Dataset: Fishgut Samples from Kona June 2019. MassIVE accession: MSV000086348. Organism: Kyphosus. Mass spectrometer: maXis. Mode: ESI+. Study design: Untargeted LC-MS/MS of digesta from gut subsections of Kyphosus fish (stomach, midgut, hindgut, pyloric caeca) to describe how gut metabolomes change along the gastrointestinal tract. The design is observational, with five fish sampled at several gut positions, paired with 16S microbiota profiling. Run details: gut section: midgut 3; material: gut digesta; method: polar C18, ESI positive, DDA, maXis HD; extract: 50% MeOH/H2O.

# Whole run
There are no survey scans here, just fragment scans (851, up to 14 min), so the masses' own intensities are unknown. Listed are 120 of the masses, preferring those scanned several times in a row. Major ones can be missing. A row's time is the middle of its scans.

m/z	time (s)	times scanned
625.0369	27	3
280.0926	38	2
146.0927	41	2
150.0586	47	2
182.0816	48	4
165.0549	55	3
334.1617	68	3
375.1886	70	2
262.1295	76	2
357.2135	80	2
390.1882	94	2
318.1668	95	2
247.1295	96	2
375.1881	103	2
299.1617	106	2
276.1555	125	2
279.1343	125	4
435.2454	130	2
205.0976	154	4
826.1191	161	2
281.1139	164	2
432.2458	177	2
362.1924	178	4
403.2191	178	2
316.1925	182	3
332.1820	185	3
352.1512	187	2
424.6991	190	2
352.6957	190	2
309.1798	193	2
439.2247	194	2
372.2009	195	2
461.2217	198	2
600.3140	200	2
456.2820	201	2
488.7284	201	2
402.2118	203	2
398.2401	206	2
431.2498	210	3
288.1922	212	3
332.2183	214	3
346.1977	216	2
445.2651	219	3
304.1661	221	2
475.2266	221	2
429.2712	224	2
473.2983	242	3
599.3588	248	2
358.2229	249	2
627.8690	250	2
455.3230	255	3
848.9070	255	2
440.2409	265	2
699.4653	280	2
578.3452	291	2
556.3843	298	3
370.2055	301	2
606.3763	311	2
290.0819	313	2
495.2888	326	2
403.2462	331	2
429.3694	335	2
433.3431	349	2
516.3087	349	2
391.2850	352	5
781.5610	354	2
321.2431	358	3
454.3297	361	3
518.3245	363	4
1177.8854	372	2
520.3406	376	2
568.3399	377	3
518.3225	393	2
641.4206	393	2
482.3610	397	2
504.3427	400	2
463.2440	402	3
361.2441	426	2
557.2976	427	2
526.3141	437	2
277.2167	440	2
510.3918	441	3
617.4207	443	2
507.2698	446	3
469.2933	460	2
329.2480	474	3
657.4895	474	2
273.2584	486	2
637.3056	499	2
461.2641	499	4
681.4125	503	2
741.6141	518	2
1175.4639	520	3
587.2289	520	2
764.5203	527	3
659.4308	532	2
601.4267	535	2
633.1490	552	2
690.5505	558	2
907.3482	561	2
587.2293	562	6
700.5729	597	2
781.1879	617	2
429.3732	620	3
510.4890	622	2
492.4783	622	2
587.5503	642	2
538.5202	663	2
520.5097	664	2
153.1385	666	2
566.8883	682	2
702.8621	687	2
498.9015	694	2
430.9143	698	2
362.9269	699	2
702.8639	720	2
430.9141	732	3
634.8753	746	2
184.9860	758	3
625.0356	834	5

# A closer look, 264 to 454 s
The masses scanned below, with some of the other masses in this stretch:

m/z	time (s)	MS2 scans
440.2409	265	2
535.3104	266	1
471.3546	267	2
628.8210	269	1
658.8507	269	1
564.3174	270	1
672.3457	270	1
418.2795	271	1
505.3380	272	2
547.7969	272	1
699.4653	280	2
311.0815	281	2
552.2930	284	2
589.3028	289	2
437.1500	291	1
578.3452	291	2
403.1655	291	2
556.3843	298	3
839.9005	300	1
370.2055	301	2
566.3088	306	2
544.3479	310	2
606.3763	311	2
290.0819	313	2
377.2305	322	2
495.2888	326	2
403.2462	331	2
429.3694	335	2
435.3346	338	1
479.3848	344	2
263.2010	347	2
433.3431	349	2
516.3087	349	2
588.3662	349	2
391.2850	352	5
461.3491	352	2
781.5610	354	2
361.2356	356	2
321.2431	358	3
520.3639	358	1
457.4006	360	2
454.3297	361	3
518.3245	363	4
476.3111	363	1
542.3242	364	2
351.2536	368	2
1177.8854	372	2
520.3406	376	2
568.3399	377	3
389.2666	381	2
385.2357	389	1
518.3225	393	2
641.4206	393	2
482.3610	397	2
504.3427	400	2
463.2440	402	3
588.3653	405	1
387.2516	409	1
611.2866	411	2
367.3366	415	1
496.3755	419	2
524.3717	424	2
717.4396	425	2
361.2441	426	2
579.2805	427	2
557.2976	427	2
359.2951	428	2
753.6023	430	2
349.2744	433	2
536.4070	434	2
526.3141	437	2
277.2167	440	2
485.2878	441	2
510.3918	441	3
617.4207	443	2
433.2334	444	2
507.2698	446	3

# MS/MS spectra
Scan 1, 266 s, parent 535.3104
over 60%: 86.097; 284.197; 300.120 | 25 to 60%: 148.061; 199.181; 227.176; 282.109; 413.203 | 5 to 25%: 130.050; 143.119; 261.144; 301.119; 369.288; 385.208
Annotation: Fragments with one fitting formula: 130.050 C5H8NO3+, 86.097 C5H12N+. Formula: undetermined. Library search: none.

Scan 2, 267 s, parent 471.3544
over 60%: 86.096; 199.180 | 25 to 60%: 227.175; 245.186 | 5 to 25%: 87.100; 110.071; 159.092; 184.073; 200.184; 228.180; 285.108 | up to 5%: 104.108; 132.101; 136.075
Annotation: C24H47N4O5+; most likely C24H46N4O5 as [M+H]+. No structure assigned.
Peak assignments:
- m/z 86.096 C5H12N+
- m/z 104.108 C5H14NO+
- m/z 110.071 C5H8N3+
- m/z 136.075 C8H10NO+
- m/z 159.092 C10H11N2+
- m/z 199.180 C11H23N2O+
- m/z 227.175 C12H23N2O2+
- m/z 245.186 C12H25N2O3+

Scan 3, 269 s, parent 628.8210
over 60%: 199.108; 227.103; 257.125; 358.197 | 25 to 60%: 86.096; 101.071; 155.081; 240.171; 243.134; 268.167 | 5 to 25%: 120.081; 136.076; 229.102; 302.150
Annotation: Fragments with one fitting formula: 136.076 C8H10NO+, 120.081 C8H10N+, 101.071 C4H9N2O+, 86.096 C5H12N+. Formula: undetermined. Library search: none.

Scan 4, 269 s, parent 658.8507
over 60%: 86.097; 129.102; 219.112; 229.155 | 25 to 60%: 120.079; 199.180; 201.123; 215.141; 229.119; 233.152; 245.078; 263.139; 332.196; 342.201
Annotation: Fragments with one fitting formula: 129.102 C6H13N2O+, 86.097 C5H12N+. Formula: undetermined. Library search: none.

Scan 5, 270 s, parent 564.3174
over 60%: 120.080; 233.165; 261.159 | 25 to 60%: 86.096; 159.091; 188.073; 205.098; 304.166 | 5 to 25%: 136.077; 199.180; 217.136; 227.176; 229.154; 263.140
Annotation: Fragments with one fitting formula: 159.091 C10H11N2+, 120.080 C8H10N+, 86.096 C5H12N+. Formula: undetermined. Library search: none.

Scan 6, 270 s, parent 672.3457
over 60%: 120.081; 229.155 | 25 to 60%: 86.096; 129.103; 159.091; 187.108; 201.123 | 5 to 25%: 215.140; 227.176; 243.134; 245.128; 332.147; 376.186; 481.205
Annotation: Fragments with one fitting formula: 159.091 C10H11N2+, 120.081 C8H10N+, 86.096 C5H12N+. Formula: undetermined. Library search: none.

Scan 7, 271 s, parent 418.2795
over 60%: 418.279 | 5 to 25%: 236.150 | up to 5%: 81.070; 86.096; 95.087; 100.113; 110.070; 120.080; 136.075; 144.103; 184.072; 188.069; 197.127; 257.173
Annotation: Fragments with one fitting formula: 86.096 C5H12N+, 81.070 C6H9+. Formula: undetermined. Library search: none.

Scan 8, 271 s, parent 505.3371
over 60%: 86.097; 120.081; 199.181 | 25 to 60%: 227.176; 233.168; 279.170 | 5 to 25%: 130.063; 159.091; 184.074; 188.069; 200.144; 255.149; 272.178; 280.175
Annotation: C27H45N4O5+; most likely C27H44N4O5 as [M+H]+. No structure assigned. A better scan would help confirm this.
Peak assignments:
- m/z 86.097 C5H12N+
- m/z 120.081 C8H10N+
- m/z 159.091 C10H11N2+
- m/z 188.069 C9H8N4O+•
- m/z 199.181 C11H23N2O+
- m/z 200.144 C14H18N+
- m/z 227.176 C12H23N2O2+
- m/z 255.149 C16H19N2O+
- m/z 272.178 C18H24O2+•
- m/z 279.170 C15H23N2O3+

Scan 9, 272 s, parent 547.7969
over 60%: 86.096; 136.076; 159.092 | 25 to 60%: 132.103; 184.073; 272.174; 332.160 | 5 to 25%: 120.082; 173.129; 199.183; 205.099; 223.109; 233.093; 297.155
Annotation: Fragments with one fitting formula: 173.129 C8H17N2O2+, 159.092 C10H11N2+, 136.076 C8H10NO+, 86.096 C5H12N+. Formula: undetermined. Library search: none.

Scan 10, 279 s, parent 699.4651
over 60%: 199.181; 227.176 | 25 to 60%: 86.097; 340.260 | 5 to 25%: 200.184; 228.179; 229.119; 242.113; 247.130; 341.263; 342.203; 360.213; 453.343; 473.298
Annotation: C34H63N6O9+; most likely C34H62N6O9 as [M+H]+. No structure assigned.
Peak assignments:
- m/z 86.097 C5H12N+
- m/z 199.181 C11H23N2O+
- m/z 227.176 C12H23N2O2+
- m/z 242.113 C10H16N3O4+
- m/z 247.130 C11H15N6O+
- m/z 340.260 C18H34N3O3+
- m/z 342.203 C16H28N3O5+
- m/z 360.213 C16H30N3O6+
- m/z 473.298 C22H41N4O7+

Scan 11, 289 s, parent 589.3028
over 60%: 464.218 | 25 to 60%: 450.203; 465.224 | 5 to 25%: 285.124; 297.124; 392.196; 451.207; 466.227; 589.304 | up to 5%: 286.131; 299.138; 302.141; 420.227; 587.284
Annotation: C33H41N4O6+; most likely C33H40N4O6 as [M+H]+. No structure assigned.
Peak assignments:
- m/z 285.124 C16H17N2O3+
- m/z 297.124 C17H17N2O3+
- m/z 392.196 C23H26N3O3+
- m/z 450.203 C25H28N3O5+
- m/z 464.218 C26H30N3O5+
- m/z 589.304 C33H41N4O6+ precursor
Ranked candidates for C33H40N4O6 [M+H]+:
- CC=C1C(=CC2=NC(=Cc3[nH]c(CC4NC(=O)C(CC)=C4C)c(C)c3CCC(=O)O)C(CCC(=O)O)=C2C)NC(=O)C1C (in silico) (0.13)
- none of these (0.87)

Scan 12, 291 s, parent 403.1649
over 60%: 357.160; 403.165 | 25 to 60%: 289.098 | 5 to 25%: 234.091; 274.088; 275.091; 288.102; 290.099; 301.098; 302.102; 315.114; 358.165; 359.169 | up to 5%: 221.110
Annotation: Best ion formula, uncertain: C24H23N2O4+.
Peak assignments:
- m/z 234.091 C16H12NO+
- m/z 288.102 C19H14NO2+
- m/z 289.098 C18H13N2O2+
- m/z 301.098 C19H13N2O2+
- m/z 315.114 C20H15N2O2+
- m/z 357.160 C23H21N2O2+
- m/z 403.165 C24H23N2O4+ precursor

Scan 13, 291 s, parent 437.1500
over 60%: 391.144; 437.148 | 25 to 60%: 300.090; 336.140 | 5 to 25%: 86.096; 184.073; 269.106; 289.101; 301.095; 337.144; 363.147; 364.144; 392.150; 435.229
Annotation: C27H21N2O4+; most likely C27H20N2O4 as [M+H]+. No structure assigned.
Peak assignments:
- m/z 289.101 C23H13+
- m/z 300.090 C19H12N2O2+•
- m/z 391.144 C26H19N2O2+
- m/z 437.148 C27H21N2O4+ precursor

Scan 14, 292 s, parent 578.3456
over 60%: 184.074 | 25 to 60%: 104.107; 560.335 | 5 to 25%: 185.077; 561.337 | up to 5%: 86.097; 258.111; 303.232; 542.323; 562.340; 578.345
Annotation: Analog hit: LPC 18:2 | [M+H]+ | delta +58.0055 | +C2H2O2. (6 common, 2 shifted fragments) Formula C28H52NO9P, [M+H]+.
Peak assignments:
- m/z 86.097 C5H12N+
- m/z 104.107 C5H14NO+
- m/z 184.074 C5H15NO4P+
- m/z 560.335 C28H51NO8P+
- m/z 578.345 C28H53NO9P+ precursor

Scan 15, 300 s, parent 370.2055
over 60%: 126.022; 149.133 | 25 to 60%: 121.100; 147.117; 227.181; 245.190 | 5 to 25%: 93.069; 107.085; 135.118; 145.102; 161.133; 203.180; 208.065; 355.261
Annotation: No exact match. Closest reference: FA 18:3 amide of taurine ([M+H]+ 386.2360), shifted by -16.0313 (-CH4). 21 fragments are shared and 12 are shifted. Ion C19H32NO4S+, neutral C19H31NO4S. The formula is firmer than the structure.
Peak assignments:
- m/z 93.069 C7H9+
- m/z 107.085 C8H11+
- m/z 121.100 C9H13+
- m/z 126.022 C2H8NO3S+
- m/z 145.102 C11H13+
- m/z 147.117 C11H15+
- m/z 149.133 C11H17+
- m/z 161.133 C12H17+
- m/z 203.180 C15H23+
- m/z 245.190 C17H25O+

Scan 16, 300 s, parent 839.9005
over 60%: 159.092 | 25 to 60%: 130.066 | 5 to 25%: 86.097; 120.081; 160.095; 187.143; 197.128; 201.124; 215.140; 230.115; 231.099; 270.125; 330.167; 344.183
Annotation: Fragments with one fitting formula: 159.092 C10H11N2+, 130.066 C9H8N+, 120.081 C8H10N+, 86.097 C5H12N+. Formula: undetermined. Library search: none.

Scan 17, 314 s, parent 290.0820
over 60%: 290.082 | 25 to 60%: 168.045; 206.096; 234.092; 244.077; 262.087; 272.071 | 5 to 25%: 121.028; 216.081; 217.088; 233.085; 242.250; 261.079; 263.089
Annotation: C18H12NO3+; most likely C18H11NO3 as [M+H]+. No structure assigned.
Peak assignments:
- m/z 121.028 C7H5O2+
- m/z 168.045 C11H6NO+
- m/z 206.096 C15H12N+
- m/z 216.081 C16H10N+
- m/z 217.088 C16H11N+•
- m/z 234.092 C16H12NO+
- m/z 244.077 C17H10NO+
- m/z 261.079 C17H11NO2+•
- m/z 262.087 C17H12NO2+
- m/z 272.071 C18H10NO2+
- m/z 290.082 C18H12NO3+ precursor
Ranked candidates for C18H11NO3 [M+H]+:
- O=C1C(=O)c2c([nH]c3ccccc23)C1=Cc1ccc(O)cc1 (0.22)
- 6-hydroxy-4-(1H-indol-3-yl)naphthalene-1,2-dione, O=C1C=C(c2c[nH]c3ccccc23)c2cc(O)ccc2C1=O (0.03)
- none of these (0.75)

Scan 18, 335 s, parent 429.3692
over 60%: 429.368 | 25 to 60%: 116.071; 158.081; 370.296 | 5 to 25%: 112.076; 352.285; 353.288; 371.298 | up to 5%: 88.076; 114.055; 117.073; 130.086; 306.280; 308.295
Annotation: Best ion formula, uncertain: C24H49N2O4+.
Peak assignments:
- m/z 88.076 C4H10NO+
- m/z 112.076 C6H10NO+
- m/z 114.055 C5H8NO2+
- m/z 116.071 C5H10NO2+
- m/z 130.086 C6H12NO2+
- m/z 158.081 C7H12NO3+
- m/z 308.295 C20H38NO+
- m/z 352.285 C21H38NO3+
- m/z 370.296 C21H40NO4+
- m/z 429.368 C24H49N2O4+ precursor

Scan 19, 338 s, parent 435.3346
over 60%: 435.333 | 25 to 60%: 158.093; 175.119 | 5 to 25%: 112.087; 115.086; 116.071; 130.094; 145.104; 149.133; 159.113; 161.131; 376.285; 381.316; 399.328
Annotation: C24H43N4O3+; most likely C24H42N4O3 as [M+H]+. No structure assigned.
Peak assignments:
- m/z 112.087 C5H10N3+
- m/z 115.086 C5H11N2O+
- m/z 116.071 C5H10NO2+
- m/z 149.133 C11H17+
- m/z 158.093 C6H12N3O2+
- m/z 159.113 C7H15N2O2+
- m/z 175.119 C6H15N4O2+
- m/z 376.285 C23H38NO3+
- m/z 435.333 C24H43N4O3+ precursor

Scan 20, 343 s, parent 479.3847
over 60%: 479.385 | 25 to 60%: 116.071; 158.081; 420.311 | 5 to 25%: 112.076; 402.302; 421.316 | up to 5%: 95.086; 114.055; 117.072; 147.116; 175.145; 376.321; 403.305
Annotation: Best ion formula, uncertain: C28H51N2O4+.
Peak assignments:
- m/z 95.086 C7H11+
- m/z 112.076 C6H10NO+
- m/z 114.055 C5H8NO2+
- m/z 116.071 C5H10NO2+
- m/z 147.116 C11H15+
- m/z 158.081 C7H12NO3+
- m/z 175.145 C8H19N2O2+
- m/z 376.321 C24H42NO2+
- m/z 402.302 C25H40NO3+
- m/z 420.311 C25H42NO4+
- m/z 479.385 C28H51N2O4+ precursor

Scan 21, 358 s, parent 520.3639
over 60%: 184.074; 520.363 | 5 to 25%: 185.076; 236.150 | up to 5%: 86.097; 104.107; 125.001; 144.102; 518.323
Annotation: Fragments with one fitting formula: 144.102 C7H14NO2+, 104.107 C5H14NO+. Formula: undetermined. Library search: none.

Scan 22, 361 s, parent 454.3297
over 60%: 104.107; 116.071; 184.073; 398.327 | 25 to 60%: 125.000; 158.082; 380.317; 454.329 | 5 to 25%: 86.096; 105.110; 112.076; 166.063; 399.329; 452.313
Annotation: Probably LPC O-14:0, C22H48NO6P, as [M+H]+.
Peak assignments:
- m/z 86.096 C5H12N+
- m/z 104.107 C5H14NO+
- m/z 112.076 C6H10NO+
- m/z 116.071 C5H10NO2+
- m/z 125.000 C2H6O4P+
- m/z 158.082 C7H12NO3+
- m/z 166.063 C5H13NO3P+
- m/z 184.073 C5H15NO4P+
- m/z 454.329 C22H49NO6P+ precursor

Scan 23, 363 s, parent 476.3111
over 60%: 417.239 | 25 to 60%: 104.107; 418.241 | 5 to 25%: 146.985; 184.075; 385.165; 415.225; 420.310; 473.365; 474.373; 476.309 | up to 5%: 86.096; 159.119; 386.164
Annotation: Comes out with scan 22, and together they fit one molecule, C22H48NO6P, as [M+H]+ there and [M+Na]+ here. Probably LPC O-14:0, C22H48NO6P, as [M+Na]+. A better scan would help confirm this.
Peak assignments:
- m/z 86.096 C5H12N+
- m/z 104.107 C5H14NO+
- m/z 146.985 C4H4O4P+
- m/z 417.239 C19H39NaO6P+
- m/z 476.309 C22H48NNaO6P+ precursor

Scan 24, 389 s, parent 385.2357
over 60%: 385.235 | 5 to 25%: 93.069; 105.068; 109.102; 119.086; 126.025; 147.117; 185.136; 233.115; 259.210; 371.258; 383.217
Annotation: Best ion formula, uncertain: C22H34NaO4+.

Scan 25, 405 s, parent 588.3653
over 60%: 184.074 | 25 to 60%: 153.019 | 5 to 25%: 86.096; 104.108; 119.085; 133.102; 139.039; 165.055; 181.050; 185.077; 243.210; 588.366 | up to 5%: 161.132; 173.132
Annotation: C30H55NO8P+; most likely C30H54NO8P as [M+H]+. No structure assigned.
Peak assignments:
- m/z 86.096 C5H12N+
- m/z 104.108 C5H14NO+
- m/z 119.085 C9H11+
- m/z 133.102 C10H13+
- m/z 139.039 C7H7O3+
- m/z 153.019 C7H5O4+
- m/z 161.132 C12H17+
- m/z 165.055 C9H9O3+
- m/z 173.132 C13H17+
- m/z 181.050 C9H9O4+
- m/z 184.074 C5H15NO4P+
- m/z 243.210 C18H27+
- m/z 588.366 C30H55NO8P+ precursor

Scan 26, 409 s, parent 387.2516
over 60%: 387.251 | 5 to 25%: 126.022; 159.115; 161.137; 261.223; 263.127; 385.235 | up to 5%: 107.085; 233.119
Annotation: Best ion formula, uncertain: C22H36NaO4+.

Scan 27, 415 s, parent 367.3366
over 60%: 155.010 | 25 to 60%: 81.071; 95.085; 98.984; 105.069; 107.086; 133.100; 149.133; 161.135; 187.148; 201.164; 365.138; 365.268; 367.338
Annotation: Fragments with one fitting formula: 149.133 C11H17+, 107.086 C8H11+, 95.085 C7H11+. Formula: undetermined. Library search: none.

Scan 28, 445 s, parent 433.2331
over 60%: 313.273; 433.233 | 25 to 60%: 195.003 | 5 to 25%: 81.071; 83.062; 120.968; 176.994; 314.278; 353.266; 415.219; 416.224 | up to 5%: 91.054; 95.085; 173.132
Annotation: Composition C19H39NaO7P+; not identified further.

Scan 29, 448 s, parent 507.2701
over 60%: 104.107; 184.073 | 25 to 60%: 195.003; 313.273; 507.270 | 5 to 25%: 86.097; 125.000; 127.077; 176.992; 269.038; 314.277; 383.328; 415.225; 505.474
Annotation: Fragments with one fitting formula: 104.107 C5H14NO+, 86.097 C5H12N+. Formula: undetermined. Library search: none.

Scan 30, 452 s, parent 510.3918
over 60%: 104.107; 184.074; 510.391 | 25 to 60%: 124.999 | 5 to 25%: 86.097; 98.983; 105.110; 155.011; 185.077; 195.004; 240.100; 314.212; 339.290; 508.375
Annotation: Probably LPC O-18:0, C26H56NO6P, as [M+H]+.
Peak assignments:
- m/z 86.097 C5H12N+
- m/z 98.983 H4O4P+
- m/z 104.107 C5H14NO+
- m/z 124.999 C2H6O4P+
- m/z 155.011 C3H8O5P+
- m/z 184.074 C5H15NO4P+
- m/z 240.100 C8H19NO5P+
- m/z 510.391 C26H57NO6P+ precursor

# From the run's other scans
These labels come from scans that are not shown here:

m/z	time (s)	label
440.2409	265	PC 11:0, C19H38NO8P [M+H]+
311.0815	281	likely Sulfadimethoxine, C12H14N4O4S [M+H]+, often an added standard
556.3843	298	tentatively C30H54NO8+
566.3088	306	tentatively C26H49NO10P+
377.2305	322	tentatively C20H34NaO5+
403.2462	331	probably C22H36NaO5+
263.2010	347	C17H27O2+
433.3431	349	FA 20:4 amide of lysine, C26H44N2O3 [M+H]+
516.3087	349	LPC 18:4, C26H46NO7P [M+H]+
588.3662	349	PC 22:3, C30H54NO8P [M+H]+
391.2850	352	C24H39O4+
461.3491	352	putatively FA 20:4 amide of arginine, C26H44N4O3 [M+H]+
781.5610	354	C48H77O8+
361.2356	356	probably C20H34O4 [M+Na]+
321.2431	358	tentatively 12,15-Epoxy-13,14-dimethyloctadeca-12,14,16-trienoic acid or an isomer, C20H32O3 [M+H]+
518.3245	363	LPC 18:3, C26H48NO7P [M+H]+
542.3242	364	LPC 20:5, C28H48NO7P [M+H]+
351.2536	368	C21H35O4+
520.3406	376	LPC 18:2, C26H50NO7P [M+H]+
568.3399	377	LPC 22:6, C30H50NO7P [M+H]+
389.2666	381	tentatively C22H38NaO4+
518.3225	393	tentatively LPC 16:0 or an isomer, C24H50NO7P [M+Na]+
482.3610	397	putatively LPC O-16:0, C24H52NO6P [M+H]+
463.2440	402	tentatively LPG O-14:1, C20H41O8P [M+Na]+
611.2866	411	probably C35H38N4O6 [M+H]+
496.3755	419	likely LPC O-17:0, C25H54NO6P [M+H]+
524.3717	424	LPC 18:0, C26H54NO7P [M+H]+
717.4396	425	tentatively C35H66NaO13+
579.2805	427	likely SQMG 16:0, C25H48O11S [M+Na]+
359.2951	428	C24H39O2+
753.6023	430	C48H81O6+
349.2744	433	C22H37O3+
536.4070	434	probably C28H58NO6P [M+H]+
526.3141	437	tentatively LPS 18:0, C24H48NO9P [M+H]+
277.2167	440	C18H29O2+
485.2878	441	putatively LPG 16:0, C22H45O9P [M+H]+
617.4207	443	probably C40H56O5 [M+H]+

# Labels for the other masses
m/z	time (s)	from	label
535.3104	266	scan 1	unlabelled
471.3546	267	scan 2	probably C24H46N4O5 [M+H]+
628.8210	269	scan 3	unlabelled
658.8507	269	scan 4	unlabelled
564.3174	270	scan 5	unlabelled
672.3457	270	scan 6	unlabelled
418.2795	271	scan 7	unlabelled
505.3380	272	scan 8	probably C27H44N4O5 [M+H]+
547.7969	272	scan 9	unlabelled
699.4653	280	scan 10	probably C34H62N6O9 [M+H]+
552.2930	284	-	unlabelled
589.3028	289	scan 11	probably C33H40N4O6 [M+H]+
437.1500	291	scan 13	probably C27H20N2O4 [M+H]+
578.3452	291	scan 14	probably C28H52NO9P [M+H]+
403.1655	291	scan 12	tentatively C24H23N2O4+
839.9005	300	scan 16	unlabelled
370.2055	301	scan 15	probably C19H31NO4S [M+H]+
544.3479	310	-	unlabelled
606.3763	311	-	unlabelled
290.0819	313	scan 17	probably C18H11NO3 [M+H]+
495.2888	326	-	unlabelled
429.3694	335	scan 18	tentatively C24H49N2O4+
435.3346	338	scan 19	probably C24H42N4O3 [M+H]+
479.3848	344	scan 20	tentatively C28H51N2O4+
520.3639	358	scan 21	unlabelled
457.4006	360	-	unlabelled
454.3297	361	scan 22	likely LPC O-14:0, C22H48NO6P [M+H]+
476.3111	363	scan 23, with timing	probably [M+Na]+ of the molecule that gives 454.3297 (likely LPC O-14:0)
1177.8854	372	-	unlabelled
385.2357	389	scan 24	tentatively C22H34NaO4+
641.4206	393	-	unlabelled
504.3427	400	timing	probably [M+Na]+ of the molecule that gives 482.3610 (putatively LPC O-16:0)
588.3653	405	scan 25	probably C30H54NO8P [M+H]+
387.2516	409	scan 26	tentatively C22H36NaO4+
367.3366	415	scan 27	unlabelled
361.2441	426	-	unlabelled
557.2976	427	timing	probably [M+H]+ of the molecule that gives 579.2805 (likely SQMG 16:0)
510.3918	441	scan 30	likely LPC O-18:0, C26H56NO6P [M+H]+
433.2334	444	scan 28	probably C19H39NaO7P+
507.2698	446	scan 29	unlabelled

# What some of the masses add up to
- At 361 s, 2 masses probably come from one molecule, likely LPC O-14:0 (C22H48NO6P): 454.3297 [M+H]+ and 476.3111 [M+Na]+.
- At 397 s, 2 masses probably come from one molecule, putatively LPC O-16:0 (C24H52NO6P): 482.3610 [M+H]+ and 504.3427 [M+Na]+.
- At 427 s, 2 masses probably come from one molecule, likely SQMG 16:0 (C25H48O11S): 579.2805 [M+Na]+ and 557.2976 [M+H]+.